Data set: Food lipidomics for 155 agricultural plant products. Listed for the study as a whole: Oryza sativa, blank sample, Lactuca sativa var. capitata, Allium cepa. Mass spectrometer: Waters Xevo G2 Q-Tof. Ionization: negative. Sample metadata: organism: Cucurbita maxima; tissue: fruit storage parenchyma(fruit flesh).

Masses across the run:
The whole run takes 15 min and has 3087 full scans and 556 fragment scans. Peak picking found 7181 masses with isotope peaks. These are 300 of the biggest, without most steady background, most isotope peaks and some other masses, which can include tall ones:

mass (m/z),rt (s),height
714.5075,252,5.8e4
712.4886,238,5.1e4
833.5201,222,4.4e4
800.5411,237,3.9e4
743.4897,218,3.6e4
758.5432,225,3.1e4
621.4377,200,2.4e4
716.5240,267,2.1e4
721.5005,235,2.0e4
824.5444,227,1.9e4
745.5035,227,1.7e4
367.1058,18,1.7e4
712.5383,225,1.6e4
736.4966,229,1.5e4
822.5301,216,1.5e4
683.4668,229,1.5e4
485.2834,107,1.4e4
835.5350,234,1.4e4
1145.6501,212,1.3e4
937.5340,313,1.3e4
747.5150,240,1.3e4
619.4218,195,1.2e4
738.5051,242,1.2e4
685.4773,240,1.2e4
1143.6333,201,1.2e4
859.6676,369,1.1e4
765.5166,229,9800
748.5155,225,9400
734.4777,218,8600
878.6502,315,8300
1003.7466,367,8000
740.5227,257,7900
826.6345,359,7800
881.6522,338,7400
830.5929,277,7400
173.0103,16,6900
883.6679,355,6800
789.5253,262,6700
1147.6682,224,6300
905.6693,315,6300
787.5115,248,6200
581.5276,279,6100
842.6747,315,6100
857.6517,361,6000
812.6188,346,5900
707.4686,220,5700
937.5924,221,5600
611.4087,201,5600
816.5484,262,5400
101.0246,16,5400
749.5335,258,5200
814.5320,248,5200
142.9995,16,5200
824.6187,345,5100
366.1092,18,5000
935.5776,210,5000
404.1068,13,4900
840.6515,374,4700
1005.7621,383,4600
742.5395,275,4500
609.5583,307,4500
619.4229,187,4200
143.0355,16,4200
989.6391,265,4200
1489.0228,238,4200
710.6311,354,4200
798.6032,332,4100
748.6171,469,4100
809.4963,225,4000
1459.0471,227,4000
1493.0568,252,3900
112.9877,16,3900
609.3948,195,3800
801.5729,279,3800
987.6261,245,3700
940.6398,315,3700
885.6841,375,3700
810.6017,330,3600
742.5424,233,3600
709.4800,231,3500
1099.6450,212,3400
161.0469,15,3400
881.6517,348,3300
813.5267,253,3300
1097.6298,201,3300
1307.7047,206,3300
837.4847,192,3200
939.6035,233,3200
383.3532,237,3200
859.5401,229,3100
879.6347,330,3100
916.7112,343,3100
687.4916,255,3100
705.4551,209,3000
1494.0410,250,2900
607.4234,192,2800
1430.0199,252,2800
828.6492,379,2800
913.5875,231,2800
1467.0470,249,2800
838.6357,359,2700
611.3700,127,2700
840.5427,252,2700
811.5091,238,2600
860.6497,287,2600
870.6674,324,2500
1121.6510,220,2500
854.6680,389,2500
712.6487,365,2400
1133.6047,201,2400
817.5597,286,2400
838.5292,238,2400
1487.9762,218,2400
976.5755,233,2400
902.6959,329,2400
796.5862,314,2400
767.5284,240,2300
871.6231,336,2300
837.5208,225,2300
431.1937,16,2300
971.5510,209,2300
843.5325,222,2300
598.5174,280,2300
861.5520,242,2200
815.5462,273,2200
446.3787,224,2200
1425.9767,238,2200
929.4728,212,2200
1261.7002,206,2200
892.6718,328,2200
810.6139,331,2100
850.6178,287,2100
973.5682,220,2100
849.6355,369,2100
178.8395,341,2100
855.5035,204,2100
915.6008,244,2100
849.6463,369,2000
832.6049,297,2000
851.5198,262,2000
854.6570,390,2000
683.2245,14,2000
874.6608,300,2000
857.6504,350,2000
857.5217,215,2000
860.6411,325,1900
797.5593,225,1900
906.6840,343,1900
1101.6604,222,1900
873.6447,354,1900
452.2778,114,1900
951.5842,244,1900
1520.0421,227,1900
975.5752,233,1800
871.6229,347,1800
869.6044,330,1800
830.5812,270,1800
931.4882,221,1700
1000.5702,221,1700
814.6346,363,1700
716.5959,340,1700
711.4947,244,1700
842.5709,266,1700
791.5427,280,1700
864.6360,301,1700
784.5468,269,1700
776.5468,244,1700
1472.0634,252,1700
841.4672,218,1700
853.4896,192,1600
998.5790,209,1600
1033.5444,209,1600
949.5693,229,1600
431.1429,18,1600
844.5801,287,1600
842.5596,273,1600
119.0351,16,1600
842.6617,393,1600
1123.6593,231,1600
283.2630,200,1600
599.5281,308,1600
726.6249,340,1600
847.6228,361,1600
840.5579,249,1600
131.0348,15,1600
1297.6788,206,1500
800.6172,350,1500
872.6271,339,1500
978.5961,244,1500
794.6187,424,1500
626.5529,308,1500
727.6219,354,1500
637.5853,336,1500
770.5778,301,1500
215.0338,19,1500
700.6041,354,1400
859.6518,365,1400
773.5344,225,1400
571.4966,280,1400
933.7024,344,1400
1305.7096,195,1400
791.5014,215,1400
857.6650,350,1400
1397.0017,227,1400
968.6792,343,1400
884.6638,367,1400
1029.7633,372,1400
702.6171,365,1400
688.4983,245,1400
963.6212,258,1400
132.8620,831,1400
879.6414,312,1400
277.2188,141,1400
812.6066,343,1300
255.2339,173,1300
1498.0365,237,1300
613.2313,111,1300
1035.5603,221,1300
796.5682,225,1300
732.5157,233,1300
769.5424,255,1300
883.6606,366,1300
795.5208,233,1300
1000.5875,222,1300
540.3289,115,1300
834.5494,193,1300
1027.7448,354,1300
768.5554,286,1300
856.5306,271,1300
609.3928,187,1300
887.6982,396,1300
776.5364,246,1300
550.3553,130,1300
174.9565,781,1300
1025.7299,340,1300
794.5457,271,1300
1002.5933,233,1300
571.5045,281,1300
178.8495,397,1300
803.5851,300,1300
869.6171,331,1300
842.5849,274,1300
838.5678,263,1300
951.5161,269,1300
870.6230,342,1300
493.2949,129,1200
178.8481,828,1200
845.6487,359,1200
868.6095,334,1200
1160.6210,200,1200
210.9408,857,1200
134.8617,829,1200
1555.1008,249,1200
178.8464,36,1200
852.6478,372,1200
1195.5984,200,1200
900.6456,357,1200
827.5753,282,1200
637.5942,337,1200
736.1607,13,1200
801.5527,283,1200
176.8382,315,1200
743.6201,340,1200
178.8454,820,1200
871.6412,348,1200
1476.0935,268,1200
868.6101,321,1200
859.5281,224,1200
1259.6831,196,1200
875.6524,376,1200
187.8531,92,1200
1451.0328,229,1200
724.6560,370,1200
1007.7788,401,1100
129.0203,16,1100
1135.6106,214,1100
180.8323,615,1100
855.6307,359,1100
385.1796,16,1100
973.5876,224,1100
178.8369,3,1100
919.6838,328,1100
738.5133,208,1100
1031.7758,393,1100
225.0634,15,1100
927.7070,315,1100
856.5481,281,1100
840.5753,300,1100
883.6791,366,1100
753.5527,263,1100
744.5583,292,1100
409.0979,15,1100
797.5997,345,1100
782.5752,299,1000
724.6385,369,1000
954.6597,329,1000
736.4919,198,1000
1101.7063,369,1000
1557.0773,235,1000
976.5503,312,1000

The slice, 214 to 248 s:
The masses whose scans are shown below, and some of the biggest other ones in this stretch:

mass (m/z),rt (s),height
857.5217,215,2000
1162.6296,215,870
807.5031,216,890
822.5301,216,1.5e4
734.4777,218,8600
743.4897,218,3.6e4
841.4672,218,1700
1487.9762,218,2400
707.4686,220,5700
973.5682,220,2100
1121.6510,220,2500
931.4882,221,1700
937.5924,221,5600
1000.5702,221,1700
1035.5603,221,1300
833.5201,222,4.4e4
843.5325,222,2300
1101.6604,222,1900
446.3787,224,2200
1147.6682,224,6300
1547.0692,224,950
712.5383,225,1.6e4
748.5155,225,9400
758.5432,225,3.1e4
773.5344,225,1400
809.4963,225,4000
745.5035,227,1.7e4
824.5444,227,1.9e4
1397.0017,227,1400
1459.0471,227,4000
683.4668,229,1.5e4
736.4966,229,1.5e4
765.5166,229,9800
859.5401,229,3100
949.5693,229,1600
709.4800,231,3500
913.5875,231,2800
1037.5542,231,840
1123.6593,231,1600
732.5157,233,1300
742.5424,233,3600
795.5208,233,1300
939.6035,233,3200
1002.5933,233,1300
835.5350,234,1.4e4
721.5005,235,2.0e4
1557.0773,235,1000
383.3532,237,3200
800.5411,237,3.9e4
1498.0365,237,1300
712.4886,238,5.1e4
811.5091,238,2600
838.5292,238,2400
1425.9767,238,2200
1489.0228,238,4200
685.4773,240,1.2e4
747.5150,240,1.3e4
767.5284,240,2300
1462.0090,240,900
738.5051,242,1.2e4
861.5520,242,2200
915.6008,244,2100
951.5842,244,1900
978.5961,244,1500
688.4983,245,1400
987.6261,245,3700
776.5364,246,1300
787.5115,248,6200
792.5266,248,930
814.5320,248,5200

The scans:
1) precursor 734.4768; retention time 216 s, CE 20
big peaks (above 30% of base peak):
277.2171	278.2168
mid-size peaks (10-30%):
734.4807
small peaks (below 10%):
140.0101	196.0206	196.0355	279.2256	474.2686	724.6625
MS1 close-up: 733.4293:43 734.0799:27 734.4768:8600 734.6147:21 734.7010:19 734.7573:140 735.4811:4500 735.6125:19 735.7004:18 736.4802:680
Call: Ion C41H69NO8P-, likely [M-H]- of C41H70NO8P; structure open.
Possible structures for C41H70NO8P [M-H]- (probability):
  CCC=CCC=CCC=CCCCCCCCC(=O)OCC(O)COP(=O)(O)OCCNC(=O)CCCCC=CCC=CCC=CCCCCC 12%
  something else 88%
Annotated peaks:
  734.4807 precursor
  277.2171 C18H29O2-

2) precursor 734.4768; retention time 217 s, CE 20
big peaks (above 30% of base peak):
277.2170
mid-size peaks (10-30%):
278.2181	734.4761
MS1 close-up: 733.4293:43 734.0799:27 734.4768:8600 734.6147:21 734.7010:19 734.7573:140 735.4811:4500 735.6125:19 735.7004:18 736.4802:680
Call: Ion C41H69NO8P-, likely [M-H]- of C41H70NO8P; structure open.
Possible structures for C41H70NO8P [M-H]- (probability):
  CCC=CCC=CCC=CCCCCCCCC(=O)OCC(O)COP(=O)(O)OCCNC(=O)CCCCC=CCC=CCC=CCCCCC 12%
  something else 88%
Annotated peaks:
  734.4761 precursor
  277.2170 C18H29O2-

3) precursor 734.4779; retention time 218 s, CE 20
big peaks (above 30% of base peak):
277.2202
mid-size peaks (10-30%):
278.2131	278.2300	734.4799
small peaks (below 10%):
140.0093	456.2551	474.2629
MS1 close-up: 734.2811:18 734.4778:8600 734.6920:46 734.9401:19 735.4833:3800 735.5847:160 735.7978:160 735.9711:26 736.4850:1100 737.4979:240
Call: Ion C41H69NO8P-, likely [M-H]- of C41H70NO8P; structure open.
Possible structures for C41H70NO8P [M-H]- (probability):
  CCC=CCC=CCC=CCCCCCCCC(=O)OCC(O)COP(=O)(O)OCCNC(=O)CCCCC=CCC=CCC=CCCCCC 12%
  something else 88%
Annotated peaks:
  734.4799 precursor
  278.2131 C17H28NO2-
  277.2202 C18H29O2-

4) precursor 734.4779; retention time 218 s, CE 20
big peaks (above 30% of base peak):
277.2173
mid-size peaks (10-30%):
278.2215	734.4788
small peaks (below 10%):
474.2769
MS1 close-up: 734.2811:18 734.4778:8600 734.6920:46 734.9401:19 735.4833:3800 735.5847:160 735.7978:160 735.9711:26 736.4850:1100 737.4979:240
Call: Probably PE 36:6, C41H70NO8P, as [M-H]-.
Annotated peaks:
  734.4788 precursor
  474.2769 C27H41NO4P-
  277.2173 C18H29O2-

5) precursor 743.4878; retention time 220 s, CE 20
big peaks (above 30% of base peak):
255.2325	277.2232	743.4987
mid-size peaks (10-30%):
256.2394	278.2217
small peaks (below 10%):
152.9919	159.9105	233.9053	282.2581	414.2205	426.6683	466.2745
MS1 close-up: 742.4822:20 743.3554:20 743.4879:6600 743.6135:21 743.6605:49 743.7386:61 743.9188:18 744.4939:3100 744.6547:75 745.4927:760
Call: Composition C40H72O10P-; not identified further.

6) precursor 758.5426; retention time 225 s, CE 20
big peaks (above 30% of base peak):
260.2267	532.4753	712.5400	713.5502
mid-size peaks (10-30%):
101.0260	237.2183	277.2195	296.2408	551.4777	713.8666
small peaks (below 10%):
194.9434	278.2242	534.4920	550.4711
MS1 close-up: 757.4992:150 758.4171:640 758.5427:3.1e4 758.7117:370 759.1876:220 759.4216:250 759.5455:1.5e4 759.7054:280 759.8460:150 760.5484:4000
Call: Best ion formula, uncertain: C41H76NO11-.
Annotated peaks:
  712.5400 C40H74NO9- (loss of CH2O2)
  551.4777 C38H63O2-
  550.4711 C30H64NO7-
  534.4920 C34H64NO3-
  532.4753 C34H62NO3-
  296.2408 C21H30N-
  277.2195 C18H29O2-
  101.0260 C4H5O3-

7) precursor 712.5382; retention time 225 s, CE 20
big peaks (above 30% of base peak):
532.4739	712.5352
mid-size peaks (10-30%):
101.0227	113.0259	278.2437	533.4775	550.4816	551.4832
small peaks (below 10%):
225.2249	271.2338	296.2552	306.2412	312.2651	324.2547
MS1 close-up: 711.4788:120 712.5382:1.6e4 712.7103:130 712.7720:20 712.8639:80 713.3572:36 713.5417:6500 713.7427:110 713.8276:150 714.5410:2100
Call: Elutes with scan 6, and together they fit one molecule, C40H75NO9, as [M+HCOO]- there and [M-H]- here. A weak lead: HexCer 34:2;O3, C40H75NO9, [M-H]-.
Annotated peaks:
  712.5352 precursor
  550.4816 C34H64NO4- (loss of C6H10O5)
  532.4739 C34H62NO3- (loss of C6H12O6)
  324.2547 C19H34NO3-
  225.2249 C15H29O-
  113.0259 C5H5O3-
  101.0227 C4H5O3-

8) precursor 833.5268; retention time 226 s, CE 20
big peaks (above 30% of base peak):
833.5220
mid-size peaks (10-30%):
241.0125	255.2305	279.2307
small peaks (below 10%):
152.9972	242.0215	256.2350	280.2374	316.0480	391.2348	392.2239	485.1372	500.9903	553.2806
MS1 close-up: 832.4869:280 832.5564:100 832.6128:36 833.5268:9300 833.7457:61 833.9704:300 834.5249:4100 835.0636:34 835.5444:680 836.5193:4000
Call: Ion C43H78O13P-, likely [M-H]- of C43H79O13P; structure open. Likely class: Glycerophospholipids.
Annotated peaks:
  833.5220 precursor
  391.2348 C19H35O8-
  279.2307 C18H31O2-
  255.2305 C16H31O2-
  152.9972 C3H6O5P-

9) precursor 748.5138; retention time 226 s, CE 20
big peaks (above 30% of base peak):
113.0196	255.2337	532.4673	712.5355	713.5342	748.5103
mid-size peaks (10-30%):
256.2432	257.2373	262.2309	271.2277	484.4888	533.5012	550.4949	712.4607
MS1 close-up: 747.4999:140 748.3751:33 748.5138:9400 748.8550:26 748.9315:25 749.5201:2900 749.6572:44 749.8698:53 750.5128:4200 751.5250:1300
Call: Elutes with scan 7, and together they fit one molecule, C40H75NO9, as [M-H]- there and [M+Cl]- here. A weak lead: HexCer 34:2;O3, C40H75NO9, [M+Cl]-. Another ion of the same compound would help confirm this.
Annotated peaks:
  748.5103 precursor
  712.5355 C40H74NO9- (loss of HCl)
  550.4949 C38H64NO-
  532.4673 C35H63ClN-
  484.4888 C34H62N-
  271.2277 C16H31O3-
  262.2309 C15H33ClN-
  255.2337 C16H31O2-

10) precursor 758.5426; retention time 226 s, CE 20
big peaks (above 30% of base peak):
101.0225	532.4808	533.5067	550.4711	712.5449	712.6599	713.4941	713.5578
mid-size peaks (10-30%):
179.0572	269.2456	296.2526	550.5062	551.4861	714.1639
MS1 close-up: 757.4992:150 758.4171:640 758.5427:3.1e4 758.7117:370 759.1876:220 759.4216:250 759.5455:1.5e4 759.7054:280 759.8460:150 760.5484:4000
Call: Appears at about the same time as scan 7, and the two masses fit one molecule, C40H75NO9, as [M-H]- there and [M+HCOO]- here. The ion is then C41H76NO11-.
Annotated peaks:
  712.5449 C40H74NO9- (loss of CH2O2)
  551.4861 C38H63O2-
  550.5062 C38H64NO-
  550.4711 C30H64NO7-
  533.5067 C39H65-
  269.2456 C17H33O2-
  179.0572 C6H11O6-

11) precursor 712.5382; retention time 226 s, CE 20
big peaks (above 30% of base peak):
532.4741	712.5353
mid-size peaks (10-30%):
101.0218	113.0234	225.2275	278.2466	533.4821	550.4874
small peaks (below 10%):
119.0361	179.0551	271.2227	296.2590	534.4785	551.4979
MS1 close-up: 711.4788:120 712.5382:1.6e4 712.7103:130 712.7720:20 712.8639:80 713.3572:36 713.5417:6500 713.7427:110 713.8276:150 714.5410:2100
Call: Appears at about the same time as scan 6, and the two masses fit one molecule, C40H75NO9, as [M+HCOO]- there and [M-H]- here. That would make the ion C40H74NO9-.
Annotated peaks:
  712.5353 precursor
  550.4874 C34H64NO4- (loss of C6H10O5)
  533.4821 C31H65O6- (loss of C9H9NO3)
  532.4741 C34H62NO3- (loss of C6H12O6)
  296.2590 C18H34NO2-
  278.2466 C18H32NO-
  179.0551 C6H11O6-
  119.0361 C4H7O4-
  113.0234 C5H5O3-

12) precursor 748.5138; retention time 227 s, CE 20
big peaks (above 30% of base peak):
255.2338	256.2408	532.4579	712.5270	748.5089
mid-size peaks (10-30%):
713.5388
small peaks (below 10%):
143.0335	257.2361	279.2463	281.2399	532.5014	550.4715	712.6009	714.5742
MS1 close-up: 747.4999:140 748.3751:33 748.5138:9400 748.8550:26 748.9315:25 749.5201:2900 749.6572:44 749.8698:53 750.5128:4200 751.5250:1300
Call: Comes out with scan 7, and the two masses fit one molecule, C40H75NO9, as [M-H]- there and [M+Cl]- here. Without that clue: A weak lead: PE 34:1;O2, C39H76NO10P, [M-H]-.
Annotated peaks:
  748.5089 precursor
  255.2338 C16H31O2-
  143.0335 C6H7O4-

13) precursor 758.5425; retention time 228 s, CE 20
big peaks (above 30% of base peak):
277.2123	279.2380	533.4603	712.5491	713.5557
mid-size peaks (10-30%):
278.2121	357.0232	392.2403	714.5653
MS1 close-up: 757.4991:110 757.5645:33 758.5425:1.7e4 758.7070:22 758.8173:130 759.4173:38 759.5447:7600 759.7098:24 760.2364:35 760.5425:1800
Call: Appears at about the same time as scan 7, and the two masses fit one molecule, C40H75NO9, as [M-H]- there and [M+HCOO]- here. The ion is then C41H76NO11-.

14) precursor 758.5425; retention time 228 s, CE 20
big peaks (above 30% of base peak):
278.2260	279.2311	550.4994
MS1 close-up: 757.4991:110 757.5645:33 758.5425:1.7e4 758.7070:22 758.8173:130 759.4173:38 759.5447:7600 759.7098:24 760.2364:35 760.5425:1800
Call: Comes out with scan 7, and the two masses fit one molecule, C40H75NO9, as [M-H]- there and [M+HCOO]- here. That would make the ion C41H76NO11-.
Annotated peaks:
  550.4994 C38H64NO-
  279.2311 C18H31O2-

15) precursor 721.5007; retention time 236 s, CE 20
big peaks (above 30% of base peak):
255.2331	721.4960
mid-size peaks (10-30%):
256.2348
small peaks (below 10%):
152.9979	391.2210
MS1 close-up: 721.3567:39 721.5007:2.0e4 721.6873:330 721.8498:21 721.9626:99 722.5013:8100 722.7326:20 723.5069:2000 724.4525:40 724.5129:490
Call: Best ion formula, uncertain: C38H74O10P-.
Annotated peaks:
  721.4960 precursor
  255.2331 C16H31O2-

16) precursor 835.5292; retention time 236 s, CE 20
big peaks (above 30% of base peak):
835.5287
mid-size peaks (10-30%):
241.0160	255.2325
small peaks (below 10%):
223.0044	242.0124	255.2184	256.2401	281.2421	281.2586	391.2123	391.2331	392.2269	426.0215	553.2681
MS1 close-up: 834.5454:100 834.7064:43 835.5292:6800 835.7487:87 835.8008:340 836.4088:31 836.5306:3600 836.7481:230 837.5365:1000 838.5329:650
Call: Ion C43H80O13P-, likely [M-H]- of C43H81O13P; structure open.
Annotated peaks:
  835.5287 precursor
  391.2331 C19H35O8-
  255.2325 C16H31O2-

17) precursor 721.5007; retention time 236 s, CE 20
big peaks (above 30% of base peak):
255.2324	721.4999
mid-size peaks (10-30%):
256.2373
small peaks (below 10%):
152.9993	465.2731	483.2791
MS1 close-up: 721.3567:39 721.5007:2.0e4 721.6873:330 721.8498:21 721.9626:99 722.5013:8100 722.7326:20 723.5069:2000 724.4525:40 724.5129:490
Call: Best ion formula, uncertain: C38H74O10P-.
Annotated peaks:
  721.4999 precursor
  255.2324 C16H31O2-

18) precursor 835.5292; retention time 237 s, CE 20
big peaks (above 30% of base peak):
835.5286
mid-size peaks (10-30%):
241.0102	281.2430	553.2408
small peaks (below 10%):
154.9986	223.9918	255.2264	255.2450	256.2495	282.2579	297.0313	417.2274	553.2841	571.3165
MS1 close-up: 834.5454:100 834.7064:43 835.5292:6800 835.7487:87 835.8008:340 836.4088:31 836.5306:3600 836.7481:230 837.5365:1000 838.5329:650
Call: Ion C43H80O13P-, likely [M-H]- of C43H81O13P; structure open.
Annotated peaks:
  835.5286 precursor
  553.2408 C24H42O12P-
  241.0102 C6H10O8P-

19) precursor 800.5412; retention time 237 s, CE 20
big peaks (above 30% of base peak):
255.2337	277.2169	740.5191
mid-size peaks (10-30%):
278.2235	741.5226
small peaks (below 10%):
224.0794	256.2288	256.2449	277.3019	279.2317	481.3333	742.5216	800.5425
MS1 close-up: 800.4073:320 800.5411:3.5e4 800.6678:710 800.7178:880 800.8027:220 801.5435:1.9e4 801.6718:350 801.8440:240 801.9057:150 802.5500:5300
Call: Ion C43H79NO10P-, likely [M+HCOO]- of C42H78NO8P; structure open.
Annotated peaks:
  800.5425 precursor
  740.5191 C41H75NO8P- (loss of C2H4O2)
  277.2169 C18H29O2-
  255.2337 C16H31O2-

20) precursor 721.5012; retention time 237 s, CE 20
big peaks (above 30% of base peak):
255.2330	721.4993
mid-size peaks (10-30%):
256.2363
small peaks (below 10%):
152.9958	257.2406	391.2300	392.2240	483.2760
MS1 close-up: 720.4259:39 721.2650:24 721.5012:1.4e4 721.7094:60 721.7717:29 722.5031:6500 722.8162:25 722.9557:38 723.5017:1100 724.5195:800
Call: Best ion formula, uncertain: C38H74O10P-.
Annotated peaks:
  721.4993 precursor
  255.2330 C16H31O2-
  152.9958 C3H6O5P-

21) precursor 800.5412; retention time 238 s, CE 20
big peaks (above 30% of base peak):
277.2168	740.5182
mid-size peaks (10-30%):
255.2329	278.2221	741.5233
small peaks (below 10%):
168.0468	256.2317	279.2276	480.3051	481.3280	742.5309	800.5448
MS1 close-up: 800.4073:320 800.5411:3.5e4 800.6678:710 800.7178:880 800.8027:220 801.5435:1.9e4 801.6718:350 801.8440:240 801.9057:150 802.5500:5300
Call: Ion C43H79NO10P-, likely [M+HCOO]- of C42H78NO8P; structure open.
Annotated peaks:
  800.5448 precursor
  742.5309 C41H77NO8P- (loss of C2H2O2)
  740.5182 C41H75NO8P- (loss of C2H4O2)
  277.2168 C18H29O2-
  255.2329 C16H31O2-

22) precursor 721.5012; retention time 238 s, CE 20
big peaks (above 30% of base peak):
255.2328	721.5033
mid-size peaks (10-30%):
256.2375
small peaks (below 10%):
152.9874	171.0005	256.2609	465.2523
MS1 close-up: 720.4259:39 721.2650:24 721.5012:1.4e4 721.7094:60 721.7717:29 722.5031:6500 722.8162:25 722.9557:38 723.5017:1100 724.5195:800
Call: Best ion formula, uncertain: C38H74O10P-.
Annotated peaks:
  721.5033 precursor
  255.2328 C16H31O2-

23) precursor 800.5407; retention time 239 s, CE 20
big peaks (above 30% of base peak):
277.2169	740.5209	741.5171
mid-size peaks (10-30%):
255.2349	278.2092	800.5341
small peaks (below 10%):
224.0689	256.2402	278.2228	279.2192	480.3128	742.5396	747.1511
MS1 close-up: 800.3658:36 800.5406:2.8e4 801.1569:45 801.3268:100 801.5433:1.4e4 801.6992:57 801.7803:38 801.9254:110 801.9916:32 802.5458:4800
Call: Ion C43H79NO10P-, likely [M+HCOO]- of C42H78NO8P; structure open.
Annotated peaks:
  740.5209 C41H75NO8P- (loss of C2H4O2)
  277.2169 C18H29O2-
  255.2349 C16H31O2-

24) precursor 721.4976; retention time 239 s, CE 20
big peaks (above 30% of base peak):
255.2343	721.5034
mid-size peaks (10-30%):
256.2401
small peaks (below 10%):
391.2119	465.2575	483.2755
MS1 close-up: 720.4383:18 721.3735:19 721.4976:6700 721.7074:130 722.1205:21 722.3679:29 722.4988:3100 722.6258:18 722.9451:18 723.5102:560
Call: Best ion formula, uncertain: C38H74O10P-.
Annotated peaks:
  721.5034 precursor
  255.2343 C16H31O2-

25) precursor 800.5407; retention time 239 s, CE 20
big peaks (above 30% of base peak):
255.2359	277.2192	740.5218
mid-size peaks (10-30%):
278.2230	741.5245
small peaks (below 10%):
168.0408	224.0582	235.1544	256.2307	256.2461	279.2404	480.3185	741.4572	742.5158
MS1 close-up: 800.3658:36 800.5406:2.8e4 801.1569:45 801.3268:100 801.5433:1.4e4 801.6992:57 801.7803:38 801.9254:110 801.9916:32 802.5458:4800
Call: Ion C43H79NO10P-, likely [M+HCOO]- of C42H78NO8P; structure open.
Annotated peaks:
  740.5218 C41H75NO8P- (loss of C2H4O2)
  277.2192 C18H29O2-
  256.2307 C15H30NO2-
  255.2359 C16H31O2-

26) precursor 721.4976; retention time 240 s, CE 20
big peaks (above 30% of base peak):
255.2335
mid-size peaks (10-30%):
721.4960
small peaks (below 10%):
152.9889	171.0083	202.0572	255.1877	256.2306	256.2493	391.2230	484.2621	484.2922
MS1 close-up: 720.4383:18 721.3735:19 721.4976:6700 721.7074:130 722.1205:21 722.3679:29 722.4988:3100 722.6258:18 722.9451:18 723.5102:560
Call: Best ion formula, uncertain: C38H74O10P-.
Annotated peaks:
  721.4960 precursor
  255.2335 C16H31O2-

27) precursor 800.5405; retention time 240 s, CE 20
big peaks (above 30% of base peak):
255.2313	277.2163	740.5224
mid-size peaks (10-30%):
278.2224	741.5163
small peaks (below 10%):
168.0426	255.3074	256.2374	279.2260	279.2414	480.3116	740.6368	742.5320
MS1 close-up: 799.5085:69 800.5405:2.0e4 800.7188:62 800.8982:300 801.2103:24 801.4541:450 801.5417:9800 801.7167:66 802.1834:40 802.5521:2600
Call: Ion C43H79NO10P-, likely [M+HCOO]- of C42H78NO8P; structure open. Likely class: Glycerophospholipids.
Annotated peaks:
  742.5320 C41H77NO8P- (loss of C2H2O2)
  741.5163 C41H74O9P- (loss of C2H5NO)
  740.5224 C41H75NO8P- (loss of C2H4O2)
  277.2163 C18H29O2-
  255.2313 C16H31O2-

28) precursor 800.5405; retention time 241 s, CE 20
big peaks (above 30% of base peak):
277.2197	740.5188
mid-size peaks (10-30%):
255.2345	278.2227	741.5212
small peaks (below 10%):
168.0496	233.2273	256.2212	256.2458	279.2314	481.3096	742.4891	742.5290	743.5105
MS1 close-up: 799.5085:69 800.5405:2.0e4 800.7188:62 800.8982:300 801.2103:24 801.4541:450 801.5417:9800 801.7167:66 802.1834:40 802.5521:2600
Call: Ion C43H79NO10P-, likely [M+HCOO]- of C42H78NO8P; structure open.
Annotated peaks:
  740.5188 C41H75NO8P- (loss of C2H4O2)
  277.2197 C18H29O2-
  255.2345 C16H31O2-
  233.2273 C17H29-

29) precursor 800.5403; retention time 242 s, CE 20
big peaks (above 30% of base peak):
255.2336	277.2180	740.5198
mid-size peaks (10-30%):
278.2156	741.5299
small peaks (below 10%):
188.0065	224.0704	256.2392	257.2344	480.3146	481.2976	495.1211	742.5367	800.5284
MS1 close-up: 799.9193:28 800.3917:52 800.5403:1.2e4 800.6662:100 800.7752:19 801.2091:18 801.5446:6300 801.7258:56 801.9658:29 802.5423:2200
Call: Ion C43H79NO10P-, likely [M+HCOO]- of C42H78NO8P; structure open.
Annotated peaks:
  742.5367 C41H77NO8P- (loss of C2H2O2)
  740.5198 C41H75NO8P- (loss of C2H4O2)
  278.2156 C17H28NO2-
  277.2180 C18H29O2-
  255.2336 C16H31O2-

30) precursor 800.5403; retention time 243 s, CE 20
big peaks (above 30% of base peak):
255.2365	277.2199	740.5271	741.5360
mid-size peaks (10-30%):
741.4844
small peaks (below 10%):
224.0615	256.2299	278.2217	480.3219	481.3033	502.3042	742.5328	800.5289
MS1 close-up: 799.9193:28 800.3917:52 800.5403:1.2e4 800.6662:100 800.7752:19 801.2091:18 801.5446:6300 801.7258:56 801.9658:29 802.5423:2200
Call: Ion C43H79NO10P-, likely [M+HCOO]- of C42H78NO8P; structure open.
Annotated peaks:
  741.5360 C42H78O8P- (loss of CHNO2)
  740.5271 C41H75NO8P- (loss of C2H4O2)
  277.2199 C18H29O2-
  256.2299 C15H30NO2-

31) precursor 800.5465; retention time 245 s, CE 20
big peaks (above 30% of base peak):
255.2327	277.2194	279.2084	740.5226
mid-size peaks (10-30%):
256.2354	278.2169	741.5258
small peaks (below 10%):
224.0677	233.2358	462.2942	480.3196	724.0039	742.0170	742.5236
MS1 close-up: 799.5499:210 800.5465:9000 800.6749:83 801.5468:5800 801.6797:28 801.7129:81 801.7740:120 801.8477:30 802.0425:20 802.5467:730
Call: Ion C43H79NO10P-, likely [M+HCOO]- of C42H78NO8P; structure open. Likely class: Glycerophospholipids.
Annotated peaks:
  740.5226 C41H75NO8P- (loss of C2H4O2)
  279.2084 C14H32O3P-
  277.2194 C18H29O2-
  255.2327 C16H31O2-
  224.0677 C7H15NO5P-

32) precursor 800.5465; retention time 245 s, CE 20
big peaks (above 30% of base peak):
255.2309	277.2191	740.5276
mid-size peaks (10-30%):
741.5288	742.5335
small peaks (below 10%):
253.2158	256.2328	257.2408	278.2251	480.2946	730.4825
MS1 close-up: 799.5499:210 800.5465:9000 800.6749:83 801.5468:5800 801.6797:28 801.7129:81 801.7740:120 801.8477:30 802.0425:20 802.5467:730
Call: Ion C43H79NO10P-, likely [M+HCOO]- of C42H78NO8P; structure open.
Annotated peaks:
  740.5276 C41H75NO8P- (loss of C2H4O2)
  277.2191 C18H29O2-
  255.2309 C16H31O2-
  253.2158 C16H29O2-

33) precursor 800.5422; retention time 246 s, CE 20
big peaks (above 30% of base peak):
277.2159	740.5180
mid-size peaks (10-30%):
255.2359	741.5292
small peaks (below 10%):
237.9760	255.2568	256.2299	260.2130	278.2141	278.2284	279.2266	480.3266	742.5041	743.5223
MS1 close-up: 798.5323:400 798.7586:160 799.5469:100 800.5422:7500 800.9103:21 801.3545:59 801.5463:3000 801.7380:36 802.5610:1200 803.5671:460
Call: Ion C43H79NO10P-, likely [M+HCOO]- of C42H78NO8P; structure open. Likely class: Glycerophospholipids.
Annotated peaks:
  743.5223 C41H76O9P- (loss of C2H3NO)
  740.5180 C41H75NO8P- (loss of C2H4O2)
  278.2141 C17H28NO2-
  277.2159 C18H29O2-
  256.2299 C15H30NO2-
  255.2359 C16H31O2-

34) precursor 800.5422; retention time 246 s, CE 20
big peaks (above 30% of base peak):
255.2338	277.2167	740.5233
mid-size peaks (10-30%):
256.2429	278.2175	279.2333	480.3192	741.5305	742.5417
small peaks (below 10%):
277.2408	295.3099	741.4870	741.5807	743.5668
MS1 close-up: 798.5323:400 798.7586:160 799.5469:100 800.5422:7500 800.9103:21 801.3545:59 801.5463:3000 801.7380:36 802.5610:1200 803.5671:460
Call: Ion C43H79NO10P-, likely [M+HCOO]- of C42H78NO8P; structure open.
Annotated peaks:
  740.5233 C41H75NO8P- (loss of C2H4O2)
  279.2333 C18H31O2-
  277.2167 C18H29O2-
  255.2338 C16H31O2-

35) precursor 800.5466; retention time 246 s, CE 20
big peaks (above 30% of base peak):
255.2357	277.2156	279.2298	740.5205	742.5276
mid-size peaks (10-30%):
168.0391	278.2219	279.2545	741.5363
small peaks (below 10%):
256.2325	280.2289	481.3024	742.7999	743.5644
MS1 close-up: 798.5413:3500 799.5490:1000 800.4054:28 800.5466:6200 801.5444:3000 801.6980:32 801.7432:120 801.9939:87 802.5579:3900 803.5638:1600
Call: Ion C43H79NO10P-, likely [M+HCOO]- of C42H78NO8P; structure open.
Annotated peaks:
  741.5363 C42H78O8P- (loss of CHNO2)
  740.5205 C41H75NO8P- (loss of C2H4O2)
  280.2289 C17H30NO2-
  277.2156 C18H29O2-
  255.2357 C16H31O2-

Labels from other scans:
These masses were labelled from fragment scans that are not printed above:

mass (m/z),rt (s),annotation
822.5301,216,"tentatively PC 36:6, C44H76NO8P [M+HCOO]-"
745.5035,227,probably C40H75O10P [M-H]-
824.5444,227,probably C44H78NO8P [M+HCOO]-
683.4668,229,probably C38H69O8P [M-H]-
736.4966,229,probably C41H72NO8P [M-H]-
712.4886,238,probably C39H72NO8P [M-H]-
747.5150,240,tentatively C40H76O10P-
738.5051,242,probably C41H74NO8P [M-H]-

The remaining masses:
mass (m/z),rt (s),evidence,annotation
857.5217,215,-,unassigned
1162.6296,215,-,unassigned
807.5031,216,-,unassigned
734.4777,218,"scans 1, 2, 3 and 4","likely PE 36:6, C41H70NO8P [M-H]-"
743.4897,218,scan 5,probably C40H72O10P-
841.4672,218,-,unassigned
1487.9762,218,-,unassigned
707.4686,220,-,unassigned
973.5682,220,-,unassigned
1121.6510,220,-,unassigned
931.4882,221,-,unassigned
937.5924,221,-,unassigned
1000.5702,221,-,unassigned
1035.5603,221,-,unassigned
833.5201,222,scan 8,probably C43H79O13P [M-H]-
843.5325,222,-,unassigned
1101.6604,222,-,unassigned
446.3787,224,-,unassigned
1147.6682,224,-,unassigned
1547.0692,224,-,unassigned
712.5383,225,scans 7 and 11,"tentatively HexCer 34:2;O3, C40H75NO9 [M-H]-"
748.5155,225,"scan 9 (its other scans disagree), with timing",probably [M+Cl]- of the molecule that gives 712.5383 (tentatively HexCer 34:2;O3)
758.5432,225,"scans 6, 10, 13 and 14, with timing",probably [M+HCOO]- of the molecule that gives 712.5383 (tentatively HexCer 34:2;O3)
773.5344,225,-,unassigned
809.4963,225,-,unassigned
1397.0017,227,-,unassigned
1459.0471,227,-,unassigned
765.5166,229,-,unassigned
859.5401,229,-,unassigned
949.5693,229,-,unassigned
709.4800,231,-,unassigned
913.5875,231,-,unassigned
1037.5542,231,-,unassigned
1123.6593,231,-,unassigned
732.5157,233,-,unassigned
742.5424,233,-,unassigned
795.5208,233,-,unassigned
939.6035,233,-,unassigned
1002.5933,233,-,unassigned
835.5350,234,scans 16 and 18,probably C43H81O13P [M-H]-
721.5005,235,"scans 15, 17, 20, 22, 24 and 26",tentatively C38H74O10P-
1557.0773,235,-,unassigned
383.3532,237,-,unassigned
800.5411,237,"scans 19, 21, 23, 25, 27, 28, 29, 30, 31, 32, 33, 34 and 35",probably C42H78NO8P [M+HCOO]-
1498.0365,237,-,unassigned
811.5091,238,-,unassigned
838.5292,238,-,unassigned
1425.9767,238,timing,probably [2M-H]- of the molecule that gives 712.4886 (C39H72NO8P)
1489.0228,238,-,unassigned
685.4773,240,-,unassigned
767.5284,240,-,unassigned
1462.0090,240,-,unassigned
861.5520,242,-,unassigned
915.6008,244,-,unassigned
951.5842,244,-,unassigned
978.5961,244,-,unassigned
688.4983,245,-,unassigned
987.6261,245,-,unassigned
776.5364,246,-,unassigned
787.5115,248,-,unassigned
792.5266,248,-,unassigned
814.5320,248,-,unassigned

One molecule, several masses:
- At 225 s, 3 masses probably come from one molecule, tentatively HexCer 34:2;O3 (C40H75NO9): 712.5383 [M-H]-, 758.5432 [M+HCOO]- and 748.5155 [M+Cl]-.
- At 238 s, 2 masses probably come from one molecule, C39H72NO8P: 712.4886 [M-H]- and 1425.9767 [2M-H]-.